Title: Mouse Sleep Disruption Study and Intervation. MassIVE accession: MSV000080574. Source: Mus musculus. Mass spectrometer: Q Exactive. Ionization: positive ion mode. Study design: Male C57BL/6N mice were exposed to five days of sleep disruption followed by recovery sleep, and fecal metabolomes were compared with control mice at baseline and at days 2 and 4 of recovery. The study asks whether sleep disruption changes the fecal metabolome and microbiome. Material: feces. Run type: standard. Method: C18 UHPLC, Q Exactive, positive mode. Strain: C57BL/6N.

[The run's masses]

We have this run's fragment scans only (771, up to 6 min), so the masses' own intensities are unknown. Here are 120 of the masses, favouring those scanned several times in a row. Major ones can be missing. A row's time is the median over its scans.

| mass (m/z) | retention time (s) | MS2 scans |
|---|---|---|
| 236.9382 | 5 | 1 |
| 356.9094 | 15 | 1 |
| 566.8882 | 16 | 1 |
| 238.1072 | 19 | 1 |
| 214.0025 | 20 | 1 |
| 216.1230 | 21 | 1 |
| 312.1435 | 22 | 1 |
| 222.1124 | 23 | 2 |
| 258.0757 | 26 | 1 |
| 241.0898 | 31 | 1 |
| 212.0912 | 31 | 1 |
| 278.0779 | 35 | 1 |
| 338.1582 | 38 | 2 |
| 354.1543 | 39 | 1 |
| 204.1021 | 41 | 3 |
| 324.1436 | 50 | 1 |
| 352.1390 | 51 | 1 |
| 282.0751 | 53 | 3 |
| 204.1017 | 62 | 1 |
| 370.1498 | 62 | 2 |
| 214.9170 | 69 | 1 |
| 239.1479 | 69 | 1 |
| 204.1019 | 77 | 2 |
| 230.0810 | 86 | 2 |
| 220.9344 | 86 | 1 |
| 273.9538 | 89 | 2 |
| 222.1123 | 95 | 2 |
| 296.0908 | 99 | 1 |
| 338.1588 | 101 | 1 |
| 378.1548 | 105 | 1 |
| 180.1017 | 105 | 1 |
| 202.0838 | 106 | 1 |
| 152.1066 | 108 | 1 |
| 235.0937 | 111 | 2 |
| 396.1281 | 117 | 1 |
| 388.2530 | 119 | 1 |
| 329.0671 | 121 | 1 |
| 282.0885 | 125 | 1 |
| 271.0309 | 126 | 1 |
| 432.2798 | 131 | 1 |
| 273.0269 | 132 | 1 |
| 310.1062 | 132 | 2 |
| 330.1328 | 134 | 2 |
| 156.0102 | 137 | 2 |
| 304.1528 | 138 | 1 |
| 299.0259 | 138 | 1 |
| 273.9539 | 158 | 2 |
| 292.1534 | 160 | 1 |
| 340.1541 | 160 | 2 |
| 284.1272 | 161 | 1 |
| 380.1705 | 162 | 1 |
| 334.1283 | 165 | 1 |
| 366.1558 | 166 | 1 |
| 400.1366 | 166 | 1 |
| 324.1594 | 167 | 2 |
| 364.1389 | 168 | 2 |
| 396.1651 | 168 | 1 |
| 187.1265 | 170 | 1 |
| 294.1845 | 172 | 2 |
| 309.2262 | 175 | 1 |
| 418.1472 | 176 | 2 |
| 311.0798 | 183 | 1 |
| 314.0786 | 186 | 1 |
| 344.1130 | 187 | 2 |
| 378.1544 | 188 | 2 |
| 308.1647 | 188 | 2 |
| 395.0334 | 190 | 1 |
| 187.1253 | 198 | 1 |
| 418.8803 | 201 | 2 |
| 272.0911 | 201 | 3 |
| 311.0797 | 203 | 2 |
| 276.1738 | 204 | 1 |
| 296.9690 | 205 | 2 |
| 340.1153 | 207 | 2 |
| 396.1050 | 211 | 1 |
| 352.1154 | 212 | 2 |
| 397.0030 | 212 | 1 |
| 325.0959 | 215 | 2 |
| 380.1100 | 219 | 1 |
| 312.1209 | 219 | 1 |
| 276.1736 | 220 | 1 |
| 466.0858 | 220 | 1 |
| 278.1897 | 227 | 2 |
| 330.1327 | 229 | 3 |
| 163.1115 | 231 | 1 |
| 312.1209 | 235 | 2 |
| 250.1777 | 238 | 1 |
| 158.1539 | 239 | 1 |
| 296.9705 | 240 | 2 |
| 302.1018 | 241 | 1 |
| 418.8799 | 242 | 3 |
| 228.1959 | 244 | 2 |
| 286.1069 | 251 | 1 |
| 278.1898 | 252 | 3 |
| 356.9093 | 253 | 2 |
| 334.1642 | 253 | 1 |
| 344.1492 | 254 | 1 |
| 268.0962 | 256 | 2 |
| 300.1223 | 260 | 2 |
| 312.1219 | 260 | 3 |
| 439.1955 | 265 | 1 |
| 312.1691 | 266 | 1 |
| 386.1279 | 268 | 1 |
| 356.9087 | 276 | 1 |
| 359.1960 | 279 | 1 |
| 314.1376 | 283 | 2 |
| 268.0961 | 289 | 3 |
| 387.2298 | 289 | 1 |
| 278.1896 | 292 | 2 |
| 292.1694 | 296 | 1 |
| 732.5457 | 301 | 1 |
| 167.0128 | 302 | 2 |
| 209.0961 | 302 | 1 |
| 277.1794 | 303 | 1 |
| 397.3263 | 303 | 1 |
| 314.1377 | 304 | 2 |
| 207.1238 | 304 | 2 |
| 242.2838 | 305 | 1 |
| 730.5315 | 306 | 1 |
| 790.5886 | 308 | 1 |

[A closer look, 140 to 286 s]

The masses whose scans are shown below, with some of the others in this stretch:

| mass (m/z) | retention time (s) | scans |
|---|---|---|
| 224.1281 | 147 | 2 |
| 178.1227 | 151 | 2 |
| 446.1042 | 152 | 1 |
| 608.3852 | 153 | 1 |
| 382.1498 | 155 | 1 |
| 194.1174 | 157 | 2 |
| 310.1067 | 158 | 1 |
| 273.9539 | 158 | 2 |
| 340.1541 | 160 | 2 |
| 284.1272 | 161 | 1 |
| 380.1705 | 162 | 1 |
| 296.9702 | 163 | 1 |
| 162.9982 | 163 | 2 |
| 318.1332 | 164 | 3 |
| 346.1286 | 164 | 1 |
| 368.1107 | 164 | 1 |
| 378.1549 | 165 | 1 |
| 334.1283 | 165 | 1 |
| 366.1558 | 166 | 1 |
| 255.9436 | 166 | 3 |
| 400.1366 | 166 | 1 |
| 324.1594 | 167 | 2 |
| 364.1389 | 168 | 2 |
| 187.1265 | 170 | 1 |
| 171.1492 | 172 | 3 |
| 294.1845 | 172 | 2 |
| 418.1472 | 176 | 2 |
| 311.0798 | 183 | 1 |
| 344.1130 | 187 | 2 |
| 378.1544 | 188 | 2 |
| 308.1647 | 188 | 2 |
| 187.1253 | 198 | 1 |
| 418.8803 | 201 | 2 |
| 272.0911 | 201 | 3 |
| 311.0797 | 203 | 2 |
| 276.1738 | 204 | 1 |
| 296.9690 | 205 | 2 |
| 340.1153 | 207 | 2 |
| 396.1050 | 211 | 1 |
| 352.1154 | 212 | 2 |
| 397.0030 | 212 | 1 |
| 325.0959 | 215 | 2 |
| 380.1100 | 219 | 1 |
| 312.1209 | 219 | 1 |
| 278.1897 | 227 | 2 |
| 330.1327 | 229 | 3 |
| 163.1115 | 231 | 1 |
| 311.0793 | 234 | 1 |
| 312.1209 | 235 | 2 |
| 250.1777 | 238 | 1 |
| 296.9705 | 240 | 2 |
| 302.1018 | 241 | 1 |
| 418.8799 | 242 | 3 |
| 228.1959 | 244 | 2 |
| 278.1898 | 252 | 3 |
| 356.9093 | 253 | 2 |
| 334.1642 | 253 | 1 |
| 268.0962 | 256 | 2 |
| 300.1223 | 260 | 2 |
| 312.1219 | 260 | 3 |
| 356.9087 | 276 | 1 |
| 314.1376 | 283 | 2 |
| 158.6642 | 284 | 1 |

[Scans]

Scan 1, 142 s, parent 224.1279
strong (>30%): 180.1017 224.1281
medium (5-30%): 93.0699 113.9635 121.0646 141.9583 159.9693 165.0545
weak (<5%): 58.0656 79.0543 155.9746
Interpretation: The ion is C12H18NO3+. (p = 0.99).
Peak assignments: 58.0656 = C3H8N+; 79.0543 = C6H7+; 93.0699 = C7H9+; 121.0646 = C8H9O+; 165.0545 = C9H9O3+ (C3H9N lost); 180.1017 = C10H14NO2+ (C2H4O lost); 224.1281 = C12H18NO3+ precursor

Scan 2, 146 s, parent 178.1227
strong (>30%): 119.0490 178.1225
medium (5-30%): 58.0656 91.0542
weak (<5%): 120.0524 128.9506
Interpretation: The ion is C11H16NO+. (p = 1.00). Class: Benzene and substituted derivatives.
Possible structures for C11H16NO [M]+ (probability): 34% (3-formylphenyl)methyl-trimethylazanium, C[N+](C)(C)Cc1cccc(C=O)c1; 27% (2-formylphenyl)methyl-trimethylazanium, C[N+](C)(C)Cc1ccccc1C=O; 16% trimethyl(phenacyl)azanium, C[N+](C)(C)CC(=O)c1ccccc1; 4% (4-formylphenyl)methyl-trimethylazanium, C[N+](C)(C)Cc1ccc(C=O)cc1; 19% other
Peak assignments: 58.0656 = C3H8N+; 91.0542 = C7H7+ (C4H9NO lost); 119.0490 = C8H7O+ (C3H9N lost); 178.1225 = C11H16NO+ precursor

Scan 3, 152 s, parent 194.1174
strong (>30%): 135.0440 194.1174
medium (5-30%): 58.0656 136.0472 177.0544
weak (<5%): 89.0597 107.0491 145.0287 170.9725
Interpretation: The ion is C11H16NO2+. (p = 1.00).
Possible structures for C11H16NO2 [M]+ (probability): 15% (4-carboxyphenyl)methyl-trimethylazanium, C[N+](C)(C)Cc1ccc(C(=O)O)cc1; 85% other
Peak assignments: 58.0656 = C3H8N+; 107.0491 = C7H7O+ (C4H9NO lost); 135.0440 = C8H7O2+ (C3H9N lost); 194.1174 = C11H16NO2+ precursor

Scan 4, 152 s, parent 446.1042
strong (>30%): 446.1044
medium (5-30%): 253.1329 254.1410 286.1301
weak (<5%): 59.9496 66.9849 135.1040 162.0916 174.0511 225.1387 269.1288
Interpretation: Ion formula probably C23H19F3NO3S+. This ion alone may not settle the call.

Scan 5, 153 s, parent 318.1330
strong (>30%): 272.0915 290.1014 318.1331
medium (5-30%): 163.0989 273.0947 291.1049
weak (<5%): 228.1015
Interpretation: Likely formula C17H19NO5 ([M+H]+, ion C17H20NO5+). (p = 0.88).
Peak assignments: 163.0989 = C10H13NO+•; 228.1015 = C14H14NO2+ (C3H6O3 lost); 272.0915 = C15H14NO4+ (C2H6O lost); 290.1014 = C15H16NO5+ (C2H4 lost); 318.1331 = C17H20NO5+ precursor

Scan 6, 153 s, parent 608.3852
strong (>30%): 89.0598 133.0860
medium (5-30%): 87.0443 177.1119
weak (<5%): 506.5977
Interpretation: Tentatively HO-PEG13-OH, OCCOCCOCCOCCOCCOCCOCCOCCOCCOCCOCCOCCOCCO (C26H54O14, [M+NH4]+). (p = 0.66). Class: Organooxygen compounds.
Possible structures for C26H54O14 [M+NH4]+ (probability): 66% HO-PEG13-OH, OCCOCCOCCOCCOCCOCCOCCOCCOCCOCCOCCOCCOCCO; 34% other
Peak assignments: 87.0443 = C4H7O2+; 89.0598 = C4H9O2+; 133.0860 = C6H13O3+; 177.1119 = C8H17O4+

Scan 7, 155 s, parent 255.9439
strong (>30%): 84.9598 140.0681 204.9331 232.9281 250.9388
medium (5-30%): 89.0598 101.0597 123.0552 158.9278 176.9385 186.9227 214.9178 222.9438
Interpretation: Likely inorganic or metal-containing ion. (p = 0.80)

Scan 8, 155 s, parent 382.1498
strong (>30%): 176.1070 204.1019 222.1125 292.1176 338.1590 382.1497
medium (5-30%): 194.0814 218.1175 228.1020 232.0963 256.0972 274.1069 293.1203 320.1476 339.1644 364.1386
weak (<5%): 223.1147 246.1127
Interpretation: Likely formula C18H23NO8 ([M+H]+, ion C18H24NO8+). (p = 0.87).
Peak assignments: 176.1070 = C11H14NO+; 194.0814 = C10H12NO3+; 204.1019 = C12H14NO2+; 218.1175 = C13H16NO2+; 222.1125 = C12H16NO3+; 228.1020 = C14H14NO2+; 232.0963 = C13H14NO3+; 246.1127 = C14H16NO3+; 256.0972 = C15H14NO3+; 274.1069 = C15H16NO4+; 292.1176 = C15H18NO5+ (C3H6O3 lost); 320.1476 = C17H22NO5+ (CH2O3 lost); 338.1590 = C17H24NO6+ (CO2 lost); 364.1386 = C18H22NO7+ (H2O lost); 382.1497 = C18H24NO8+ precursor

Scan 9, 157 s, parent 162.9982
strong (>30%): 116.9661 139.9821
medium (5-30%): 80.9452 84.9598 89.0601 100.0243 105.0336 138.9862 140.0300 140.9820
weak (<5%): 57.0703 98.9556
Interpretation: Likely inorganic or metal-containing ion. (p = 0.80)

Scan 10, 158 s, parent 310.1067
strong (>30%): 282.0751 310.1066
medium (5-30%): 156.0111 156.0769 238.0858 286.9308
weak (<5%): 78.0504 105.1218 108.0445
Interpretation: Ion formula probably C18H16NO4+. This ion alone may not settle the call. (p = 0.72).
Peak assignments: 108.0445 = C6H6NO+; 238.0858 = C15H12NO2+ (C3H4O2 lost); 282.0751 = C16H12NO4+ (C2H4 lost); 310.1066 = C18H16NO4+ precursor

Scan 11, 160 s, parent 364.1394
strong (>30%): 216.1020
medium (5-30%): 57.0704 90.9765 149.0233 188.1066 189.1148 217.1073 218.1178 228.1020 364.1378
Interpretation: Ion formula probably C18H22NO7+. This ion alone may not settle the call. (p = 0.85).
Peak assignments: 57.0704 = C4H9+; 149.0233 = C8H5O3+; 188.1066 = C12H14NO+; 189.1148 = C12H15NO+•; 216.1020 = C13H14NO2+; 218.1178 = C13H16NO2+; 228.1020 = C14H14NO2+; 364.1378 = C18H22NO7+ precursor

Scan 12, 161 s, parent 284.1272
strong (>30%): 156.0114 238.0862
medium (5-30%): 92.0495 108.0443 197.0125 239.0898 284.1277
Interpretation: Likely formula C17H17NO3 ([M+H]+, ion C17H18NO3+). (p = 0.77).
Peak assignments: 92.0495 = C6H6N+; 108.0443 = C6H6NO+; 238.0862 = C15H12NO2+ (C2H6O lost); 284.1277 = C17H18NO3+ precursor

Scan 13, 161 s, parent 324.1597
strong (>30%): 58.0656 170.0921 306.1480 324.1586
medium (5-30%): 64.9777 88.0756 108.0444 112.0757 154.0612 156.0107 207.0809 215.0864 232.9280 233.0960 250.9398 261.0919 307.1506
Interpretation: Likely formula C20H21NO3 ([M+H]+, ion C20H22NO3+). (p = 0.77).
Peak assignments: 58.0656 = C3H8N+; 88.0756 = C4H10NO+; 108.0444 = C6H6NO+; 112.0757 = C6H10NO+; 154.0612 = C8H10O3+•; 207.0809 = C15H11O+; 215.0864 = C17H11+; 233.0960 = C17H13O+ (C3H9NO2 lost); 261.0919 = C18H13O2+; 306.1480 = C20H20NO2+ (H2O lost); 324.1586 = C20H22NO3+ precursor

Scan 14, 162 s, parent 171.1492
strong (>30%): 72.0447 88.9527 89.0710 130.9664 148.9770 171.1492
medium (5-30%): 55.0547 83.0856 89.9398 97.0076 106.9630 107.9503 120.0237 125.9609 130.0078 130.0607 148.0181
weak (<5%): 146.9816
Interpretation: Ion formula probably C9H19N2O+. Much of the strong signal is not assigned to this ion.

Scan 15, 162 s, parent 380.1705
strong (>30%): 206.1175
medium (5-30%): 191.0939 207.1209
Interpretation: Likely formula C19H25NO7 ([M+H]+, ion C19H26NO7+). (p = 0.77).
Peak assignments: 191.0939 = C11H13NO2+•; 206.1175 = C12H16NO2+

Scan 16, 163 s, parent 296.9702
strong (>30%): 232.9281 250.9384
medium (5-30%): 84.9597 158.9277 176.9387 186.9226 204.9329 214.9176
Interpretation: Likely inorganic or metal-containing ion. (p = 0.80)

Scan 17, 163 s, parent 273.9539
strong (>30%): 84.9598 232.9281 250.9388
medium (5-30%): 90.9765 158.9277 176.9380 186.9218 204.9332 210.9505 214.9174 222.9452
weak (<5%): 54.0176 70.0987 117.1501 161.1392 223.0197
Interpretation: Likely inorganic or metal-containing ion. (p = 0.80)

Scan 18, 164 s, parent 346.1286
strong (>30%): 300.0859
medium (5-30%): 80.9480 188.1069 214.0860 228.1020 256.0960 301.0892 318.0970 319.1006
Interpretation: Likely formula C18H19NO6 ([M+H]+, ion C18H20NO6+). A better scan would help confirm this. (p = 0.81).
Peak assignments: 188.1069 = C12H14NO+; 214.0860 = C13H12NO2+; 228.1020 = C14H14NO2+; 256.0960 = C15H14NO3+ (C3H6O3 lost); 300.0859 = C16H14NO5+ (C2H6O lost); 318.0970 = C16H16NO6+ (C2H4 lost)

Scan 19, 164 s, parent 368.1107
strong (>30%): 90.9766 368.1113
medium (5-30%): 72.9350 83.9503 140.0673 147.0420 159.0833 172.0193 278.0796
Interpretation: Comes out with scan 18, and together they fit one molecule, C18H19NO6, as [M+H]+ there and [M+Na]+ here. The ion is then C18H19NNaO6+.

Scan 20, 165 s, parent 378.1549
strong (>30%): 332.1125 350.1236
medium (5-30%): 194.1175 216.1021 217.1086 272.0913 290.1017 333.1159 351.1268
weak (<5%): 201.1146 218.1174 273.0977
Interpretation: Ion formula probably C19H24NO7+. (p = 0.75).
Peak assignments: 194.1175 = C11H16NO2+; 216.1021 = C13H14NO2+; 218.1174 = C13H16NO2+; 272.0913 = C15H14NO4+; 273.0977 = C12H17O7+; 290.1017 = C15H16NO5+ (C4H8O2 lost); 332.1125 = C17H18NO6+ (C2H6O lost); 350.1236 = C17H20NO7+ (C2H4 lost)

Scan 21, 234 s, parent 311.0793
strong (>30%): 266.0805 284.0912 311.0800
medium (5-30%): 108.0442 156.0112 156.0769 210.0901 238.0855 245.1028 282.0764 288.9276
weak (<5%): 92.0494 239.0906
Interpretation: The ion is C12H15N4O4S+.

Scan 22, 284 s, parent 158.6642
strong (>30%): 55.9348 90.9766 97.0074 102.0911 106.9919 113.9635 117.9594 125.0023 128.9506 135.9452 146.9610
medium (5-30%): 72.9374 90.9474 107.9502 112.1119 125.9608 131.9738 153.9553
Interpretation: No confident formula. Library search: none.

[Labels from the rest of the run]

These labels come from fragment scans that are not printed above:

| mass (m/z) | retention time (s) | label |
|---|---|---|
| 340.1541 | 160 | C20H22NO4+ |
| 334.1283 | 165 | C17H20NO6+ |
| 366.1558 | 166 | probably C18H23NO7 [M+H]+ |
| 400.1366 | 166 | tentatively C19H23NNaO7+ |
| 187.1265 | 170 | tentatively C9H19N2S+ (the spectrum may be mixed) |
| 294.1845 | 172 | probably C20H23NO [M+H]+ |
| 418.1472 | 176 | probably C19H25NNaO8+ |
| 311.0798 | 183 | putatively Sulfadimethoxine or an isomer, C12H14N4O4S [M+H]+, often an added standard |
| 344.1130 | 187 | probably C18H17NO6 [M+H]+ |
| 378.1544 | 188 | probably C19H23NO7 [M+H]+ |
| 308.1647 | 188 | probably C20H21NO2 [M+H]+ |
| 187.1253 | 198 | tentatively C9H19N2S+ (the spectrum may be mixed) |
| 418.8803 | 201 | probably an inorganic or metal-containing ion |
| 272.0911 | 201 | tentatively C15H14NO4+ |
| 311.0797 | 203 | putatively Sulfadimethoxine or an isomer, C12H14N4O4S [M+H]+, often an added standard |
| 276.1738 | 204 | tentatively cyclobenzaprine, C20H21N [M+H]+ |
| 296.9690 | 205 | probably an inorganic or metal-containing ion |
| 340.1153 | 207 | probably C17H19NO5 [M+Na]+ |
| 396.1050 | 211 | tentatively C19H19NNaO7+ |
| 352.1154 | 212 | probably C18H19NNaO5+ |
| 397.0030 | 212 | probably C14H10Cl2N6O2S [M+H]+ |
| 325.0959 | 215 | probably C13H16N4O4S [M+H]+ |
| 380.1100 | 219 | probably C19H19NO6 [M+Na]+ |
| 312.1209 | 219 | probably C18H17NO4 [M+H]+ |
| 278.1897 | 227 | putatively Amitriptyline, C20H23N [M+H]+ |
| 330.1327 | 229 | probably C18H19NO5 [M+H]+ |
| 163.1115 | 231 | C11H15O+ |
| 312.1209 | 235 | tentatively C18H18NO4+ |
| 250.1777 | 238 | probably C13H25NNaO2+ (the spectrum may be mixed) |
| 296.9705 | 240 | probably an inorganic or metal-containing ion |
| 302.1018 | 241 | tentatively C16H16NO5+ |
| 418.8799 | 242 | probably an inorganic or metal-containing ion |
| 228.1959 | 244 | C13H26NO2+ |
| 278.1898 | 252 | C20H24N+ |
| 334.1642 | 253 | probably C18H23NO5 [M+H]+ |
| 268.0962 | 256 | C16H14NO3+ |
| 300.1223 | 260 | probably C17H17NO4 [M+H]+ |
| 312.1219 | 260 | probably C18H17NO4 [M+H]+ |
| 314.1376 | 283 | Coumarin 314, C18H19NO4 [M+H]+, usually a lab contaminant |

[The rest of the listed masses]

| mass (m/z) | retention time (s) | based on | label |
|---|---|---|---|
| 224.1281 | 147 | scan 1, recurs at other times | C12H18NO3+ (perhaps background, or a peak's tail) |
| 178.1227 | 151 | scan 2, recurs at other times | C11H16NO+ (perhaps background, or a peak's tail) |
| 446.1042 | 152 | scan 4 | tentatively C23H19F3NO3S+ |
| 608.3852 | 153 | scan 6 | tentatively HO-PEG13-OH, C26H54O14 [M+NH4]+, usually a lab contaminant |
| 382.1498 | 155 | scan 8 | probably C18H23NO8 [M+H]+ |
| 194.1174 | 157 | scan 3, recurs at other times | C11H16NO2+ (perhaps background, or a peak's tail) |
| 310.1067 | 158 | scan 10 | tentatively C18H16NO4+ |
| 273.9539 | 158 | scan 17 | probably an inorganic or metal-containing ion |
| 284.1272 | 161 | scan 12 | probably C17H17NO3 [M+H]+ |
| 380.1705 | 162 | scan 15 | probably C19H25NO7 [M+H]+ |
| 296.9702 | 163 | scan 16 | probably an inorganic or metal-containing ion |
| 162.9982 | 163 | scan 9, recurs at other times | probably an inorganic or metal-containing ion (perhaps background, or a peak's tail) |
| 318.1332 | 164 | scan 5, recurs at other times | probably C17H19NO5 [M+H]+ (perhaps background, or a peak's tail) |
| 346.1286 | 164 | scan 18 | probably C18H19NO6 [M+H]+ |
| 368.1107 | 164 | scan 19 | tentatively C18H19NNaO6+ |
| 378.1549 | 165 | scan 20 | tentatively C19H24NO7+ |
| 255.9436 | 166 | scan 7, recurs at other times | probably an inorganic or metal-containing ion (perhaps background, or a peak's tail) |
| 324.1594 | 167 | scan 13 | probably C20H21NO3 [M+H]+ |
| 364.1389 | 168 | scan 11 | tentatively C18H22NO7+ |
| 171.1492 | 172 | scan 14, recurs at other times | tentatively C9H19N2O+ (the spectrum may be mixed) (perhaps background, or a peak's tail) |
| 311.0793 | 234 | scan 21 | probably C12H15N4O4S+ |
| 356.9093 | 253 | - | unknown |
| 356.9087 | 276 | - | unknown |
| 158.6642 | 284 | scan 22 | unknown |